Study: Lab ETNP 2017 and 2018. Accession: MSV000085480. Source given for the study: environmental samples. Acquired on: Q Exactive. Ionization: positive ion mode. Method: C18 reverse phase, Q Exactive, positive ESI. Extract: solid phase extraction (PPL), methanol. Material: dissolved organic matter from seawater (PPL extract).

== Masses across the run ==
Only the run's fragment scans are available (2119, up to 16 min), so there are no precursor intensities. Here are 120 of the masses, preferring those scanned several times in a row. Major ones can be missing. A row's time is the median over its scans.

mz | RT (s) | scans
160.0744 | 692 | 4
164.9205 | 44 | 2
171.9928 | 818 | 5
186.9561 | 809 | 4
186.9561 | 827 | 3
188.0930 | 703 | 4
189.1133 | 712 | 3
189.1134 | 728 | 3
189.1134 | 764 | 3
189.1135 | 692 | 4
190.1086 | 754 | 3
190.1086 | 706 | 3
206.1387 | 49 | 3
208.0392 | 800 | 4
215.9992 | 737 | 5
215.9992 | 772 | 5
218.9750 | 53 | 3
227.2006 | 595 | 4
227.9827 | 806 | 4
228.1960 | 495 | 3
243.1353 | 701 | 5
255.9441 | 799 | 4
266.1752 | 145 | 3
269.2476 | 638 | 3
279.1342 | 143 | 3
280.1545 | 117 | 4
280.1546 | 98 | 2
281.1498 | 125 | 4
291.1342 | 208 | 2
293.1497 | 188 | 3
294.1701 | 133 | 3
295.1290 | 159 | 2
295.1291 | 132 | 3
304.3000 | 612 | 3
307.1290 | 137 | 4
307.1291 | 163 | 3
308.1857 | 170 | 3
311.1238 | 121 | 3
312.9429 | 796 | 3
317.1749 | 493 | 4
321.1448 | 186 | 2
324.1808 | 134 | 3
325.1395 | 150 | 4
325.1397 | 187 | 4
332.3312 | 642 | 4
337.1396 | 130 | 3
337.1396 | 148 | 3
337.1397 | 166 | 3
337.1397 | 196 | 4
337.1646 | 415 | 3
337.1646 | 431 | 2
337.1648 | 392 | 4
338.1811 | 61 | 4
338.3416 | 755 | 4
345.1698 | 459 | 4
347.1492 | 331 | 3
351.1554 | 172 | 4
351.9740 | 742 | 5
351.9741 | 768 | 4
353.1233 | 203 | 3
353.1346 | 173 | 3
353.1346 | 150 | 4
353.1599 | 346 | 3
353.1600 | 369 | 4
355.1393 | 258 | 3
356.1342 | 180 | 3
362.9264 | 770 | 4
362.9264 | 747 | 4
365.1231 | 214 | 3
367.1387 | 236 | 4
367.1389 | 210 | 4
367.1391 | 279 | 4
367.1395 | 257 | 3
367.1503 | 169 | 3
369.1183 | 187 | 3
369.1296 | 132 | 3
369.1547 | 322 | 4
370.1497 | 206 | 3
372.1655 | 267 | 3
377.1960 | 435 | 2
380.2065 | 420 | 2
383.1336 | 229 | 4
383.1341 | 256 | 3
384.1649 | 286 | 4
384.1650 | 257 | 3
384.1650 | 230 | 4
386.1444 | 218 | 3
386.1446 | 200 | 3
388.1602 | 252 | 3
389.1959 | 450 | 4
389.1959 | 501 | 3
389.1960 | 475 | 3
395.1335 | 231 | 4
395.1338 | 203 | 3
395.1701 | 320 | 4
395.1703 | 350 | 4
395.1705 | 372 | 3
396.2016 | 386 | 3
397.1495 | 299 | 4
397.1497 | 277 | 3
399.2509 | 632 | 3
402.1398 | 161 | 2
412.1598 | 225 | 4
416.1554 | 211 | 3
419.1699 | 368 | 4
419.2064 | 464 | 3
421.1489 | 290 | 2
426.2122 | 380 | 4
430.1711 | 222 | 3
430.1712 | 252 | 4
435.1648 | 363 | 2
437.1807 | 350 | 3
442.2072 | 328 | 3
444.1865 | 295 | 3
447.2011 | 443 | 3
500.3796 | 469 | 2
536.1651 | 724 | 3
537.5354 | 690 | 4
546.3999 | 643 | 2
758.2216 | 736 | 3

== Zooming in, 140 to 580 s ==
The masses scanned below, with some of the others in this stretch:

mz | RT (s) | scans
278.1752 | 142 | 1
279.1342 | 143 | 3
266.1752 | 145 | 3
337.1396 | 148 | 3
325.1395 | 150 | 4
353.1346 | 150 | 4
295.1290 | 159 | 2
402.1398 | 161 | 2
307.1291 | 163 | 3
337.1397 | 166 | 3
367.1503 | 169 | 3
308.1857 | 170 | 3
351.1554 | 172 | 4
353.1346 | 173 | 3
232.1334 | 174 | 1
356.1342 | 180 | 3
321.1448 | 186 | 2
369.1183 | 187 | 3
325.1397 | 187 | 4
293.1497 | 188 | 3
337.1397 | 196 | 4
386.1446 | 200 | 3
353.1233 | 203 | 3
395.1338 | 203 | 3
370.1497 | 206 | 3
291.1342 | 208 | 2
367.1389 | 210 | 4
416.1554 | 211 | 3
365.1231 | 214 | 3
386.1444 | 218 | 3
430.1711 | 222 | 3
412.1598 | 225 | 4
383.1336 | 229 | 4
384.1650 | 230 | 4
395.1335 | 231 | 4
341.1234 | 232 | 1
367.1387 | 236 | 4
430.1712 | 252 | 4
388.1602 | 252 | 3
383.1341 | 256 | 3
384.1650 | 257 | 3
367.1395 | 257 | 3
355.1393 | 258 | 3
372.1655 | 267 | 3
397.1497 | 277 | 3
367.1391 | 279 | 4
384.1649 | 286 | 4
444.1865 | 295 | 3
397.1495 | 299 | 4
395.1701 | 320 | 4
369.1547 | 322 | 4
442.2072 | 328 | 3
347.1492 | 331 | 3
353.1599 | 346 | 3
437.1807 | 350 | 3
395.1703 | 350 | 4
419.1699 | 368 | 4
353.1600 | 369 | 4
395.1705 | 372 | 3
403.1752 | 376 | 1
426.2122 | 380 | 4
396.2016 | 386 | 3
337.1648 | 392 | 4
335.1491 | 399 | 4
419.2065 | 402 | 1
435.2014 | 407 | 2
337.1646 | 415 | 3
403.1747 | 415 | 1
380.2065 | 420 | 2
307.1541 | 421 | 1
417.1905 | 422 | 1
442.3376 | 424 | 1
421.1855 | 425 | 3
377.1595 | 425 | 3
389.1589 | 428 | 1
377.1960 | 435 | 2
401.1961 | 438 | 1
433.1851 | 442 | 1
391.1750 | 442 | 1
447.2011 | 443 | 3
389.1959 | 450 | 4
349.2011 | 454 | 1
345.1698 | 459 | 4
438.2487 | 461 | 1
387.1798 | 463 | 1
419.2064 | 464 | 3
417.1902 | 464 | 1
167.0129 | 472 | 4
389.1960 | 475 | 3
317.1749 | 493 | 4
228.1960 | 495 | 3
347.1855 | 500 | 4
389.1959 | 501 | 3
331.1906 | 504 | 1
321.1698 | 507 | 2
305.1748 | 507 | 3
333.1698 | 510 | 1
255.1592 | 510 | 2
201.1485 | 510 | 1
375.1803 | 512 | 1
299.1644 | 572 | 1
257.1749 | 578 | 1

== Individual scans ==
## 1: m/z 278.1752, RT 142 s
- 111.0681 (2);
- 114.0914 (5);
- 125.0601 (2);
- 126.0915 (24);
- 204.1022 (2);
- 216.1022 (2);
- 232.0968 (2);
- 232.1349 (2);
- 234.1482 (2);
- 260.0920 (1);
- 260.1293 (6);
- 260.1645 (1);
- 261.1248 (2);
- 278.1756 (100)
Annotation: Ion formula C16H24NO3+; adduct and structure open.
Peaks: 114.0914 C6H12NO+; 125.0601 C7H9O2+; 126.0915 C7H12NO+; 204.1022 C12H14NO2+; 216.1022 C13H14NO2+; 234.1482 C14H20NO2+; 260.1645 C16H22NO2+; 278.1756 precursor

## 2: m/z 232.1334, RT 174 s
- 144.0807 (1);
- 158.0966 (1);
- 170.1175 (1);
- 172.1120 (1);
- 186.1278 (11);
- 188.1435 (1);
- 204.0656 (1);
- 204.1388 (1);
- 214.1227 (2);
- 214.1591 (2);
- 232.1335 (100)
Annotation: Ion formula C14H18NO2+; adduct and structure open.
Peaks: 144.0807 C10H10N+; 158.0966 C11H12N+; 172.1120 C12H14N+; 186.1278 C13H16N+; 188.1435 C13H18N+; 204.1388 C13H18NO+; 214.1227 C14H16NO+; 232.1335 precursor

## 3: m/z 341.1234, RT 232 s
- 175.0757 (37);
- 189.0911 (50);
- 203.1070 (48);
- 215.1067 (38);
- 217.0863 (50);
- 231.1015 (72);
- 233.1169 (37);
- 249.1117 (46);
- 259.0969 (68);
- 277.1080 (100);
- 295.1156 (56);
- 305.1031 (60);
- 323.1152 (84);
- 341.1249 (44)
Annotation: Likely formula C16H20O8 ([M+H]+, ion C16H21O8+).
Peaks: 175.0757 C11H11O2+; 189.0911 C12H13O2+; 203.1070 C13H15O2+; 215.1067 C14H15O2+; 217.0863 C13H13O3+; 231.1015 C14H15O3+; 233.1169 C14H17O3+; 249.1117 C14H17O4+; 259.0969 C15H15O4+; 277.1080 C15H17O5+; 305.1031 C16H17O6+; 341.1249 precursor

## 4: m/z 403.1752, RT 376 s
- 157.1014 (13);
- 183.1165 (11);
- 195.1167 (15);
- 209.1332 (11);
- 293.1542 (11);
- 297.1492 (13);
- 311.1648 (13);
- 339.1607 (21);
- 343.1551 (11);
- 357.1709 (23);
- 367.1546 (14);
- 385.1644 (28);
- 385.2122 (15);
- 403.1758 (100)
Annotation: Ion formula C22H27O7+; adduct and structure open.
Peaks: 157.1014 C12H13+; 183.1165 C14H15+; 195.1167 C15H15+; 209.1332 C16H17+; 293.1542 C20H21O2+; 297.1492 C19H21O3+; 311.1648 C20H23O3+; 343.1551 C20H23O5+; 357.1709 C21H25O5+; 367.1546 C22H23O5+; 385.1644 C22H25O6+; 403.1758 precursor

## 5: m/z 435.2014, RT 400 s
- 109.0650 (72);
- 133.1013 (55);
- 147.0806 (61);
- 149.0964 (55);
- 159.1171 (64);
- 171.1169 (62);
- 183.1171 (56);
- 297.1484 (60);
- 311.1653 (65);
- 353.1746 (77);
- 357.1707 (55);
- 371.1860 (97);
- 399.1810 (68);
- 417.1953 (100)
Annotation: Tentative composition C23H31O8+.
Peaks: 109.0650 C7H9O+; 133.1013 C10H13+; 147.0806 C10H11O+; 149.0964 C10H13O+; 159.1171 C12H15+; 171.1169 C13H15+; 183.1171 C14H15+; 297.1484 C19H21O3+; 311.1653 C20H23O3+; 353.1746 C22H25O4+; 357.1707 C21H25O5+; 371.1860 C22H27O5+; 399.1810 C23H27O6+

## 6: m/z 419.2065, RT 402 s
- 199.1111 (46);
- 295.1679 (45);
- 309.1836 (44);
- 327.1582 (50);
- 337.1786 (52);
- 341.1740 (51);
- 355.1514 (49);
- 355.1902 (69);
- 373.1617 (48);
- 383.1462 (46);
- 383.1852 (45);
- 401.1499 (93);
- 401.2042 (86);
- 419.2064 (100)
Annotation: Ion formula C23H31O7+; adduct and structure open. This scan alone may not settle the call.

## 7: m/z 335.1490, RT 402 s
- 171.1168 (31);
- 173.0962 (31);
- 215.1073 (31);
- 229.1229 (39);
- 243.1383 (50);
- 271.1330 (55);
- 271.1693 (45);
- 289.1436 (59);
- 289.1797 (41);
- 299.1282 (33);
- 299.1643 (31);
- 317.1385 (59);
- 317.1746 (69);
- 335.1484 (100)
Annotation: Likely formula C18H22O6 ([M+H]+, ion C18H23O6+).
Peaks: 171.1168 C13H15+; 173.0962 C12H13O+; 215.1073 C14H15O2+; 229.1229 C15H17O2+; 243.1383 C16H19O2+; 271.1330 C17H19O3+; 289.1436 C17H21O4+; 299.1282 C18H19O4+; 317.1385 C18H21O5+; 335.1484 precursor

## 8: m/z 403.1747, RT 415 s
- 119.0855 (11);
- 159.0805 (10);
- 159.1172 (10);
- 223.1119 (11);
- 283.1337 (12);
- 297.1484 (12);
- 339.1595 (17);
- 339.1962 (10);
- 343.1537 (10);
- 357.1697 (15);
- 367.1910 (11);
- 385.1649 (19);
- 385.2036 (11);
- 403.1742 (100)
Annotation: Ion formula C22H27O7+; adduct and structure open.
Peaks: 119.0855 C9H11+; 159.0805 C11H11O+; 159.1172 C12H15+; 223.1119 C16H15O+; 283.1337 C18H19O3+; 297.1484 C19H21O3+; 339.1595 C21H23O4+; 343.1537 C20H23O5+; 357.1697 C21H25O5+; 385.1649 C22H25O6+; 403.1742 precursor

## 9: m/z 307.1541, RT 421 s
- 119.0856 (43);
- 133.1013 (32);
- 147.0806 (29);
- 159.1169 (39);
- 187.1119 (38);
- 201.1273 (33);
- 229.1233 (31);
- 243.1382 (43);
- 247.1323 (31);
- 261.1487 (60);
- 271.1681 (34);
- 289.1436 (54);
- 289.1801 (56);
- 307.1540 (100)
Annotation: Likely formula C17H22O5 ([M+H]+, ion C17H23O5+).
Peaks: 119.0856 C9H11+; 133.1013 C10H13+; 147.0806 C10H11O+; 159.1169 C12H15+; 187.1119 C13H15O+; 201.1273 C14H17O+; 229.1233 C15H17O2+; 243.1382 C16H19O2+; 247.1323 C15H19O3+; 261.1487 C16H21O3+; 289.1436 C17H21O4+; 307.1540 precursor

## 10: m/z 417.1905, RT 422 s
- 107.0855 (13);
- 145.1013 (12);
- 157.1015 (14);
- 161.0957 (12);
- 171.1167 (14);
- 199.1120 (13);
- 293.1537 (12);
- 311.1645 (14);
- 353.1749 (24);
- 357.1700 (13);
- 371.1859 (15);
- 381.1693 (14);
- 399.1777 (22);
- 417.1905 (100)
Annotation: Likely formula C23H28O7 ([M+H]+, ion C23H29O7+).
Peaks: 107.0855 C8H11+; 145.1013 C11H13+; 157.1015 C12H13+; 161.0957 C11H13O+; 171.1167 C13H15+; 199.1120 C14H15O+; 293.1537 C20H21O2+; 311.1645 C20H23O3+; 353.1749 C22H25O4+; 357.1700 C21H25O5+; 371.1859 C22H27O5+; 381.1693 C23H25O5+; 417.1905 precursor

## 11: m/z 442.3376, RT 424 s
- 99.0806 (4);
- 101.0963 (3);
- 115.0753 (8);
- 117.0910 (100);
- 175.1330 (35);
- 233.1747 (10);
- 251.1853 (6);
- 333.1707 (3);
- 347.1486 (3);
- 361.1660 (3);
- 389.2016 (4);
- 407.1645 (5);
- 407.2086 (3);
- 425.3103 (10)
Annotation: [M+NH4]+ of C21H44O8, probably PPG (7), CC(O)COC(C)COC(C)COC(C)COC(C)COC(C)COC(C)CO. Class: Organooxygen compounds.
Possible structures for C21H44O8 [M+NH4]+ (probability): PPG (7), CC(O)COC(C)COC(C)COC(C)COC(C)COC(C)COC(C)CO, p=73%; CC(O)COCC(C)OCC(C)OCC(C)OCC(C)OCC(C)OCC(C)O, p=4%; not listed, p=23%
Peaks: 99.0806 C6H11O+; 115.0753 C6H11O2+; 117.0910 C6H13O2+; 175.1330 C9H19O3+; 233.1747 C12H25O4+; 251.1853 C12H27O5+; 425.3103 C21H45O8+

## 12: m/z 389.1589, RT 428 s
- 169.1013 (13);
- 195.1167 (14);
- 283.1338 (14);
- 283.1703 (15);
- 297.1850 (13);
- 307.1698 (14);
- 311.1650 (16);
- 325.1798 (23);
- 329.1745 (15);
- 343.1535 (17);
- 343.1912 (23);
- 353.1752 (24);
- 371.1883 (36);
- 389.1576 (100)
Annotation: Tentative composition C19H26NaO7+.
Peaks: 169.1013 C13H13+; 195.1167 C15H15+; 283.1338 C18H19O3+; 389.1576 precursor

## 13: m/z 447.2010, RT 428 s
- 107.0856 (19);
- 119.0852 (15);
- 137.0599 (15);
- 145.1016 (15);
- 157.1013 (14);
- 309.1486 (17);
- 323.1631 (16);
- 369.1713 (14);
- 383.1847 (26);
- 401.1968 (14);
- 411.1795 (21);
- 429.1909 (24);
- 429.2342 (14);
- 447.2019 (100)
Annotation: Likely formula C24H30O8 ([M+H]+, ion C24H31O8+).
Peaks: 107.0856 C8H11+; 119.0852 C9H11+; 137.0599 C8H9O2+; 145.1016 C11H13+; 157.1013 C12H13+; 309.1486 C20H21O3+; 383.1847 C23H27O5+; 401.1968 C23H29O6+; 411.1795 C24H27O6+; 429.1909 C24H29O7+; 447.2019 precursor

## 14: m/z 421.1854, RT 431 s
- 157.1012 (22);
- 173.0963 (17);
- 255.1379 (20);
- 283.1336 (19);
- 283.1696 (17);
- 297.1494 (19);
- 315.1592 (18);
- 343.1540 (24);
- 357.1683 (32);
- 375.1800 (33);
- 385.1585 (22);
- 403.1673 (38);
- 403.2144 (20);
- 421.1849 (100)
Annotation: Tentative composition C22H29O8+.
Peaks: 157.1012 C12H13+; 173.0963 C12H13O+; 255.1379 C17H19O2+; 283.1336 C18H19O3+; 283.1696 C19H23O2+; 297.1494 C19H21O3+; 315.1592 C19H23O4+; 343.1540 C20H23O5+; 375.1800 C21H27O6+; 421.1849 precursor

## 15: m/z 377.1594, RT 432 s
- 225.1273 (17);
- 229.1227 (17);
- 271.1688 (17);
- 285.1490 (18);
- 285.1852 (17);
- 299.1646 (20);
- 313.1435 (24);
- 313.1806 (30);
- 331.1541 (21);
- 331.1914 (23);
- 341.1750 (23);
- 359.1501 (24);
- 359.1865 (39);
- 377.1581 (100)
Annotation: Ion formula C20H25O7+; adduct and structure open.
Peaks: 225.1273 C16H17O+; 229.1227 C15H17O2+; 271.1688 C18H23O2+; 285.1490 C18H21O3+; 299.1646 C19H23O3+; 313.1435 C19H21O4+; 331.1541 C19H23O5+; 359.1501 C20H23O6+; 377.1581 precursor

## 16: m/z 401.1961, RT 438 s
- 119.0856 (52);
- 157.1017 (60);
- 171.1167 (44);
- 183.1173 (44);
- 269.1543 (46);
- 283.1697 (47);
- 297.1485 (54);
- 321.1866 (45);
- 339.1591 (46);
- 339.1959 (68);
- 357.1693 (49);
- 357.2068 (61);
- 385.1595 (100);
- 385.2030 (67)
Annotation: Tentative composition C23H29O6+.
Peaks: 119.0856 C9H11+; 157.1017 C12H13+; 171.1167 C13H15+; 183.1173 C14H15+; 269.1543 C18H21O2+; 283.1697 C19H23O2+; 297.1485 C19H21O3+; 339.1591 C21H23O4+; 339.1959 C22H27O3+; 357.1693 C21H25O5+; 357.2068 C22H29O4+

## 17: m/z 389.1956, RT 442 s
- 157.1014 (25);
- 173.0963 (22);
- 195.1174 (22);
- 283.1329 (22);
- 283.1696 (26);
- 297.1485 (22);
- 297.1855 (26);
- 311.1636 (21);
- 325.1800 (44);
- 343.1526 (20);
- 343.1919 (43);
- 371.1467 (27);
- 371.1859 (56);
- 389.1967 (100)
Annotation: Likely formula C22H28O6 ([M+H]+, ion C22H29O6+).
Peaks: 157.1014 C12H13+; 173.0963 C12H13O+; 195.1174 C15H15+; 283.1329 C18H19O3+; 283.1696 C19H23O2+; 297.1485 C19H21O3+; 297.1855 C20H25O2+; 311.1636 C20H23O3+; 325.1800 C21H25O3+; 371.1859 C22H27O5+; 389.1967 precursor

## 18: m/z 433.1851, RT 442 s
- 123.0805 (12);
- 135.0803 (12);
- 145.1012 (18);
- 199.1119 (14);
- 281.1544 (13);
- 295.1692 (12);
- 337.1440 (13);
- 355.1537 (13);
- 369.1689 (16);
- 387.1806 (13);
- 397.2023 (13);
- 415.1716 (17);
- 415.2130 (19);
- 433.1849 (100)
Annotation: Tentative composition C23H29O8+. This scan alone may not settle the call.
Possible structures for C23H28O8 [M+H]+ (probability): Salvinorin A, COC(=O)C1CC(OC(C)=O)C(=O)C2C1(C)CCC1C(=O)OC(c3ccoc3)CC12C, p=17%; not listed, p=83%
Peaks: 123.0805 C8H11O+; 135.0803 C9H11O+; 145.1012 C11H13+; 199.1119 C14H15O+; 281.1544 C19H21O2+; 295.1692 C20H23O2+; 337.1440 C21H21O4+; 355.1537 C21H23O5+; 369.1689 C22H25O5+; 387.1806 C22H27O6+; 433.1849 precursor

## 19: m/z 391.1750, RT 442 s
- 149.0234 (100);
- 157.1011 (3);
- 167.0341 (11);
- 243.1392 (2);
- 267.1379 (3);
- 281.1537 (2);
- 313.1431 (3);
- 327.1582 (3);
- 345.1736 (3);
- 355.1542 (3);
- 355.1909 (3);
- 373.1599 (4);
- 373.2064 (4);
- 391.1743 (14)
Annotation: Likely formula C21H26O7 ([M+H]+, ion C21H27O7+). This scan alone may not settle the call.
Peaks: 149.0234 C8H5O3+; 167.0341 C8H7O4+; 391.1743 precursor

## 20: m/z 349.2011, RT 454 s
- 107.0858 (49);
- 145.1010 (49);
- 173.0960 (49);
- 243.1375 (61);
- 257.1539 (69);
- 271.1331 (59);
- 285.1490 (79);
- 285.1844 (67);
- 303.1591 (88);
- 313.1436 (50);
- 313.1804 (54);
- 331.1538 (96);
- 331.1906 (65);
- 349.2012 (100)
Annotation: Likely formula C20H28O5 ([M+H]+, ion C20H29O5+).
Peaks: 107.0858 C8H11+; 145.1010 C11H13+; 173.0960 C12H13O+; 243.1375 C16H19O2+; 257.1539 C17H21O2+; 271.1331 C17H19O3+; 285.1490 C18H21O3+; 285.1844 C19H25O2+; 303.1591 C18H23O4+; 313.1804 C20H25O3+; 331.1906 C20H27O4+; 349.2012 precursor

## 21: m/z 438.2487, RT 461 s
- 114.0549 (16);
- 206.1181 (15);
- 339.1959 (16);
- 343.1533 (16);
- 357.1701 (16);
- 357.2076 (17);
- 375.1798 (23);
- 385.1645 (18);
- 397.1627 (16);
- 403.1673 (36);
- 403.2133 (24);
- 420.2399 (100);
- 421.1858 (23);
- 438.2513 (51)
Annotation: Ion formula C23H36NO7+; adduct and structure open.

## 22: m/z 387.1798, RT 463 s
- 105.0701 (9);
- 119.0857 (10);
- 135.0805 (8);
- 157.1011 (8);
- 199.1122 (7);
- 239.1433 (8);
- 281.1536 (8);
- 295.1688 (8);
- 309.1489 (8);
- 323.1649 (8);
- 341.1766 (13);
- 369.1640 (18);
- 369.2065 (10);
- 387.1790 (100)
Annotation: Tentative composition C22H27O6+.
Peaks: 105.0701 C8H9+; 119.0857 C9H11+; 135.0805 C9H11O+; 157.1011 C12H13+; 199.1122 C14H15O+; 239.1433 C17H19O+; 281.1536 C19H21O2+; 295.1688 C20H23O2+; 309.1489 C20H21O3+; 323.1649 C21H23O3+; 387.1790 precursor

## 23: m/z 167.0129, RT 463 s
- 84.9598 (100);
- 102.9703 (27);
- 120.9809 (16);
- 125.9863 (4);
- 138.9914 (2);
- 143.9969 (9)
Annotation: Reads as inorganic or metal-containing ion.

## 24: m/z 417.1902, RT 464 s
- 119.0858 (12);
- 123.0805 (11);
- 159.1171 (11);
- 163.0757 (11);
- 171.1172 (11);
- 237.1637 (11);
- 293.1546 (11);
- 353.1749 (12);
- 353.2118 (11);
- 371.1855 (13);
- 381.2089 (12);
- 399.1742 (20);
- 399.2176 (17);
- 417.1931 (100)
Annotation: Ion formula C23H29O7+; adduct and structure open. This scan alone may not settle the call.
Peaks: 119.0858 C9H11+; 123.0805 C8H11O+; 159.1171 C12H15+; 163.0757 C10H11O2+; 171.1172 C13H15+; 237.1637 C18H21+; 293.1546 C20H21O2+; 353.1749 C22H25O4+; 371.1855 C22H27O5+; 417.1931 precursor

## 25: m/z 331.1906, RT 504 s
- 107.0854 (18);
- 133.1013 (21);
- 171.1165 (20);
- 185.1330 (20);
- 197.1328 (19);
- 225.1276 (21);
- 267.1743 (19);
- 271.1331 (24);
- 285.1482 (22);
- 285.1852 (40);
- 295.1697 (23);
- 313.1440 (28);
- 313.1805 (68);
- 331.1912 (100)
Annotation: Ion formula C20H27O4+; adduct and structure open.
Peaks: 107.0854 C8H11+; 133.1013 C10H13+; 171.1165 C13H15+; 185.1330 C14H17+; 197.1328 C15H17+; 225.1276 C16H17O+; 267.1743 C19H23O+; 271.1331 C17H19O3+; 285.1482 C18H21O3+; 285.1852 C19H25O2+; 295.1697 C20H23O2+; 313.1805 C20H25O3+; 331.1912 precursor

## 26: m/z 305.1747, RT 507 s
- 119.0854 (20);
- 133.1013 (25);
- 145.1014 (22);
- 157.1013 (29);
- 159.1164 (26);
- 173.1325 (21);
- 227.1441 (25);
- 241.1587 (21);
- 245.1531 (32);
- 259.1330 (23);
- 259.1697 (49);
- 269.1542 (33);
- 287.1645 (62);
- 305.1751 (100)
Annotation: Ion formula C18H25O4+; adduct and structure open.
Peaks: 119.0854 C9H11+; 133.1013 C10H13+; 145.1014 C11H13+; 157.1013 C12H13+; 159.1164 C12H15+; 173.1325 C13H17+; 227.1441 C16H19O+; 241.1587 C17H21O+; 245.1531 C16H21O2+; 259.1330 C16H19O3+; 259.1697 C17H23O2+; 269.1542 C18H21O2+; 287.1645 C18H23O3+; 305.1751 precursor

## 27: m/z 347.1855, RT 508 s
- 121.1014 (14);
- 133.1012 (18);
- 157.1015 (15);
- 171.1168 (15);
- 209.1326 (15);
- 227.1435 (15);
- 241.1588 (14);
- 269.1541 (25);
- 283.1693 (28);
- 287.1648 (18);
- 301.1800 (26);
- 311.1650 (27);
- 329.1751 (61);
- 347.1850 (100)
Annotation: Ion formula C20H27O5+; adduct and structure open.
Peaks: 121.1014 C9H13+; 133.1012 C10H13+; 157.1015 C12H13+; 171.1168 C13H15+; 209.1326 C16H17+; 227.1435 C16H19O+; 241.1588 C17H21O+; 269.1541 C18H21O2+; 283.1693 C19H23O2+; 287.1648 C18H23O3+; 301.1800 C19H25O3+; 311.1650 C20H23O3+; 329.1751 C20H25O4+; 347.1850 precursor

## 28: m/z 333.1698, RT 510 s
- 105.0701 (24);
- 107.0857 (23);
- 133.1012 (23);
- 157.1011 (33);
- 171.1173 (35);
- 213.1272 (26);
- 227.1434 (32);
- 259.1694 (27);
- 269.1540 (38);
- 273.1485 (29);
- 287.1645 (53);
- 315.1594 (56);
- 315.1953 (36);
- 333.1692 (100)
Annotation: Ion formula C19H25O5+; adduct and structure open.
Peaks: 105.0701 C8H9+; 107.0857 C8H11+; 133.1012 C10H13+; 157.1011 C12H13+; 171.1173 C13H15+; 213.1272 C15H17O+; 227.1434 C16H19O+; 259.1694 C17H23O2+; 269.1540 C18H21O2+; 273.1485 C17H21O3+; 287.1645 C18H23O3+; 315.1594 C19H23O4+; 333.1692 precursor

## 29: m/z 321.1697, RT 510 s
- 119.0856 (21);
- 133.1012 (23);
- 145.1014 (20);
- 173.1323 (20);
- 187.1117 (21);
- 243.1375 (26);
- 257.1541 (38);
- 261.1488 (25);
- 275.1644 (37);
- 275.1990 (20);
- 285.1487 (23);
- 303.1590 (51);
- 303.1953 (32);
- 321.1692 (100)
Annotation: Likely formula C18H24O5 ([M+H]+, ion C18H25O5+).
Peaks: 119.0856 C9H11+; 133.1012 C10H13+; 145.1014 C11H13+; 173.1323 C13H17+; 187.1117 C13H15O+; 243.1375 C16H19O2+; 257.1541 C17H21O2+; 261.1488 C16H21O3+; 275.1644 C17H23O3+; 285.1487 C18H21O3+; 303.1590 C18H23O4+; 321.1692 precursor

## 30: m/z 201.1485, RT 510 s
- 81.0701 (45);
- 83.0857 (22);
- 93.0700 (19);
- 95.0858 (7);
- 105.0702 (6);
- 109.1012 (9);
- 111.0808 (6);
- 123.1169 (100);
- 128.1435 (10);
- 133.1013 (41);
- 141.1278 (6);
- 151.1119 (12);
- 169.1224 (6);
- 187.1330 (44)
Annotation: Ion formula C11H21O3+; adduct and structure open. Class: Fatty Acyls.
Peaks: 81.0701 C6H9+; 83.0857 C6H11+; 93.0700 C7H9+; 95.0858 C7H11+; 105.0702 C8H9+; 109.1012 C8H13+; 111.0808 C7H11O+; 123.1169 C9H15+; 133.1013 C10H13+; 141.1278 C9H17O+; 151.1119 C10H15O+; 169.1224 C10H17O2+; 187.1330 C10H19O3+

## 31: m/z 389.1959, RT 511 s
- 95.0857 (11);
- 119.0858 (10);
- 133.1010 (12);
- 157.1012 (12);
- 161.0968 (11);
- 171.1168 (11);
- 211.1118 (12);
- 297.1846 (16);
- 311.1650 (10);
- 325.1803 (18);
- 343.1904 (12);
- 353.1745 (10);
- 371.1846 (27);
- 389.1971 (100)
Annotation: Ion formula C22H29O6+; adduct and structure open.
Peaks: 95.0857 C7H11+; 119.0858 C9H11+; 133.1010 C10H13+; 157.1012 C12H13+; 161.0968 C11H13O+; 171.1168 C13H15+; 211.1118 C15H15O+; 297.1846 C20H25O2+; 311.1650 C20H23O3+; 325.1803 C21H25O3+; 343.1904 C21H27O4+; 353.1745 C22H25O4+; 371.1846 C22H27O5+; 389.1971 precursor

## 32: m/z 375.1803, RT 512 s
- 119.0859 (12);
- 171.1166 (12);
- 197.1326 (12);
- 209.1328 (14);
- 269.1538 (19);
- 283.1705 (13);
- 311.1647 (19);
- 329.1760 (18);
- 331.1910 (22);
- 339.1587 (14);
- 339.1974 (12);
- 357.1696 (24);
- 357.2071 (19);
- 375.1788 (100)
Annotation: Tentative composition C21H27O6+.
Peaks: 119.0859 C9H11+; 171.1166 C13H15+; 197.1326 C15H17+; 209.1328 C16H17+; 269.1538 C18H21O2+; 283.1705 C19H23O2+; 311.1647 C20H23O3+; 329.1760 C20H25O4+; 331.1910 C20H27O4+; 339.1587 C21H23O4+; 357.1696 C21H25O5+; 375.1788 precursor

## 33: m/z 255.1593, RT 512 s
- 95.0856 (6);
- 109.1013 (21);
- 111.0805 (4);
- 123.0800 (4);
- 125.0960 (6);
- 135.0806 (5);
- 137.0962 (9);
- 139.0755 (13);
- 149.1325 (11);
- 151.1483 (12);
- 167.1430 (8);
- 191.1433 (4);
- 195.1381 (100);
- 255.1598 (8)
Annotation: Ion formula C14H23O4+; adduct and structure open.
Peaks: 95.0856 C7H11+; 109.1013 C8H13+; 125.0960 C8H13O+; 135.0806 C9H11O+; 137.0962 C9H13O+; 139.0755 C8H11O2+; 149.1325 C11H17+; 151.1483 C11H19+; 167.1430 C11H19O+; 191.1433 C13H19O+; 195.1381 C12H19O2+; 255.1598 precursor

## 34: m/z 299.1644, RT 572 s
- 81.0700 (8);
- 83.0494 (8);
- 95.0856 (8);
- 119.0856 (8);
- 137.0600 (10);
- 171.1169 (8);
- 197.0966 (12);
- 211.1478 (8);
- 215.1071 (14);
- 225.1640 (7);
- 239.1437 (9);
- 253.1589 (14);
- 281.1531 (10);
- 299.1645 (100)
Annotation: Ion formula C19H23O3+; adduct and structure open.
Peaks: 81.0700 C6H9+; 83.0494 C5H7O+; 95.0856 C7H11+; 119.0856 C9H11+; 137.0600 C8H9O2+; 171.1169 C13H15+; 197.0966 C14H13O+; 211.1478 C16H19+; 215.1071 C14H15O2+; 225.1640 C17H21+; 239.1437 C17H19O+; 253.1589 C18H21O+; 281.1531 C19H21O2+; 299.1645 precursor

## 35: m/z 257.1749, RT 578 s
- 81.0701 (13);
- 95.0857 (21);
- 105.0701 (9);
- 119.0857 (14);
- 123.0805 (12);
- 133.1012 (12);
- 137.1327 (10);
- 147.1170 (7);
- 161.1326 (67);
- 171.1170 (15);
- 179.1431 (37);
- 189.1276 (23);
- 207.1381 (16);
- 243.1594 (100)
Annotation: Ion formula C14H25O4+; adduct and structure open.
Peaks: 81.0701 C6H9+; 95.0857 C7H11+; 105.0701 C8H9+; 119.0857 C9H11+; 123.0805 C8H11O+; 133.1012 C10H13+; 137.1327 C10H17+; 147.1170 C11H15+; 161.1326 C12H17+; 171.1170 C13H15+; 179.1431 C12H19O+; 189.1276 C13H17O+; 207.1381 C13H19O2+; 243.1594 C13H23O4+

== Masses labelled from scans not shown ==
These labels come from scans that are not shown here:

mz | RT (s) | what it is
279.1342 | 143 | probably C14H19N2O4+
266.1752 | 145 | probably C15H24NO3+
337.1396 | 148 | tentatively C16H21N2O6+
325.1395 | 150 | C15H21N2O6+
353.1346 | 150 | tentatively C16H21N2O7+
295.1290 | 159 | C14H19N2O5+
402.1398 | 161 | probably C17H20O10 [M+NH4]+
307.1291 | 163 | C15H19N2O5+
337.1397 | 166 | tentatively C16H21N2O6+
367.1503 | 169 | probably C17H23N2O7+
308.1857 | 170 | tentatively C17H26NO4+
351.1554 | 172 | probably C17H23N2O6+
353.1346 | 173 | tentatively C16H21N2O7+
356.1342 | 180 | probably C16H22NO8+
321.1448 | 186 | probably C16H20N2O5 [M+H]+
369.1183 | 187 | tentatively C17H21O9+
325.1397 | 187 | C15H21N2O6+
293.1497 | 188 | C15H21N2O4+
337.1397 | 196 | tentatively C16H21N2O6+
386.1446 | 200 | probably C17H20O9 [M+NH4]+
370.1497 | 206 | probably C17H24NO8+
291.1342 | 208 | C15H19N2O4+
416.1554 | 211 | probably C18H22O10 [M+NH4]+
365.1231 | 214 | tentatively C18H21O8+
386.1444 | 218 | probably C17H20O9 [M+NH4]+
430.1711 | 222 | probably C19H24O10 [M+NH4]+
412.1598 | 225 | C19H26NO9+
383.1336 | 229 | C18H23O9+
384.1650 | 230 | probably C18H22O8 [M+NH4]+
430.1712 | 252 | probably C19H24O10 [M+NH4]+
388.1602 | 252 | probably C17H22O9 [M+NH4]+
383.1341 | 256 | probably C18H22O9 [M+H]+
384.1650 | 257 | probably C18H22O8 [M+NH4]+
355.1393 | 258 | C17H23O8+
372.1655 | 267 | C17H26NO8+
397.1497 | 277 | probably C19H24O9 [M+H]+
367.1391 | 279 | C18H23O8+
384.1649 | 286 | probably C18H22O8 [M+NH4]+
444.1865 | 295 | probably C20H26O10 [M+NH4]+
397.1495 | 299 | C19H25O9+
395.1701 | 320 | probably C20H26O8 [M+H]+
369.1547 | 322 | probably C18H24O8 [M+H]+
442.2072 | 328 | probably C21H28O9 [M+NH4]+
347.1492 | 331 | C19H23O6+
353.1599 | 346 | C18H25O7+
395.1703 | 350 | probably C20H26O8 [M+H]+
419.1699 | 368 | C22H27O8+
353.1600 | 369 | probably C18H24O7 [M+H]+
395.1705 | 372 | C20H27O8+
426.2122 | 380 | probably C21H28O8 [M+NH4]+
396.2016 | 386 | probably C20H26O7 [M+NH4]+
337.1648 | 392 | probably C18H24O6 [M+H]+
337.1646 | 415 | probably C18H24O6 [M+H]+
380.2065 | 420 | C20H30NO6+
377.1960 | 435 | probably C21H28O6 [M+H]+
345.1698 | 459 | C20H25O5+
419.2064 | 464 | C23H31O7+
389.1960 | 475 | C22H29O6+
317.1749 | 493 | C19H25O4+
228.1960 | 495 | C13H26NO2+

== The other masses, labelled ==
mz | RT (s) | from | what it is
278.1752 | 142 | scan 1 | C16H24NO3+
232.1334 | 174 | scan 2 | C14H18NO2+
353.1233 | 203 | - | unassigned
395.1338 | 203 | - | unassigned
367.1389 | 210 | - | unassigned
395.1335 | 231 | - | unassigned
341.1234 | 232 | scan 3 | probably C16H20O8 [M+H]+
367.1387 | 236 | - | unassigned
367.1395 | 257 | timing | probably [M+H]+ of the molecule that gives 384.1650 (C18H22O8)
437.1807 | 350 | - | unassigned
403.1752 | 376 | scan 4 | C22H27O7+
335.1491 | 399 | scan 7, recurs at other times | probably C18H22O6 [M+H]+ (perhaps background, or a peak's tail)
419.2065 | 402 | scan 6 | probably C23H31O7+
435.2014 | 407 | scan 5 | tentatively C23H31O8+
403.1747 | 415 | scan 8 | C22H27O7+
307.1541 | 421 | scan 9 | probably C17H22O5 [M+H]+
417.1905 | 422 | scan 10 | probably C23H28O7 [M+H]+
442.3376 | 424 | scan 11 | likely PPG (7), C21H44O8 [M+NH4]+, usually a lab contaminant
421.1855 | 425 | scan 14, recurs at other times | tentatively C22H29O8+ (perhaps background, or a peak's tail)
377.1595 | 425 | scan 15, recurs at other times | C20H25O7+ (perhaps background, or a peak's tail)
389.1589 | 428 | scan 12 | tentatively C19H26NaO7+
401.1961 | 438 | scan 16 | tentatively C23H29O6+
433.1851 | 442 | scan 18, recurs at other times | tentatively C23H29O8+ (perhaps background, or a peak's tail)
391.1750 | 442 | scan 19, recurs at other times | probably C21H26O7 [M+H]+ (perhaps background, or a peak's tail)
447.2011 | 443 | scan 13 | probably C24H30O8 [M+H]+
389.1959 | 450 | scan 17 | probably C22H28O6 [M+H]+
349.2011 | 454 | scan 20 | probably C20H28O5 [M+H]+
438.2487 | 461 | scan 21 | probably C23H36NO7+
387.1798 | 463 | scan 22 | tentatively C22H27O6+
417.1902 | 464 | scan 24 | probably C23H29O7+
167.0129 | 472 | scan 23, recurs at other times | probably an inorganic or metal-containing ion (perhaps background, or a peak's tail)
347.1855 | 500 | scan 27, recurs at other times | C20H27O5+ (perhaps background, or a peak's tail)
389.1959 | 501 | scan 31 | C22H29O6+
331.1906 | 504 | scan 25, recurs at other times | C20H27O4+ (perhaps background, or a peak's tail)
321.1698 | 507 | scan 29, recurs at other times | probably C18H24O5 [M+H]+ (perhaps background, or a peak's tail)
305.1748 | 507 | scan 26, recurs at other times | C18H25O4+ (perhaps background, or a peak's tail)
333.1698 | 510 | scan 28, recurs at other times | C19H25O5+ (perhaps background, or a peak's tail)
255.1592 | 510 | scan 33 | C14H23O4+
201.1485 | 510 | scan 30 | C11H21O3+
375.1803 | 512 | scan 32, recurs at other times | tentatively C21H27O6+ (perhaps background, or a peak's tail)
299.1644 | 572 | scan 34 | C19H23O3+
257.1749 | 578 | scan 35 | C14H25O4+

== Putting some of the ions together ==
- At 257 s, 2 masses probably come from one molecule, C18H22O8: 384.1650 [M+NH4]+ and 367.1395 [M+H]+.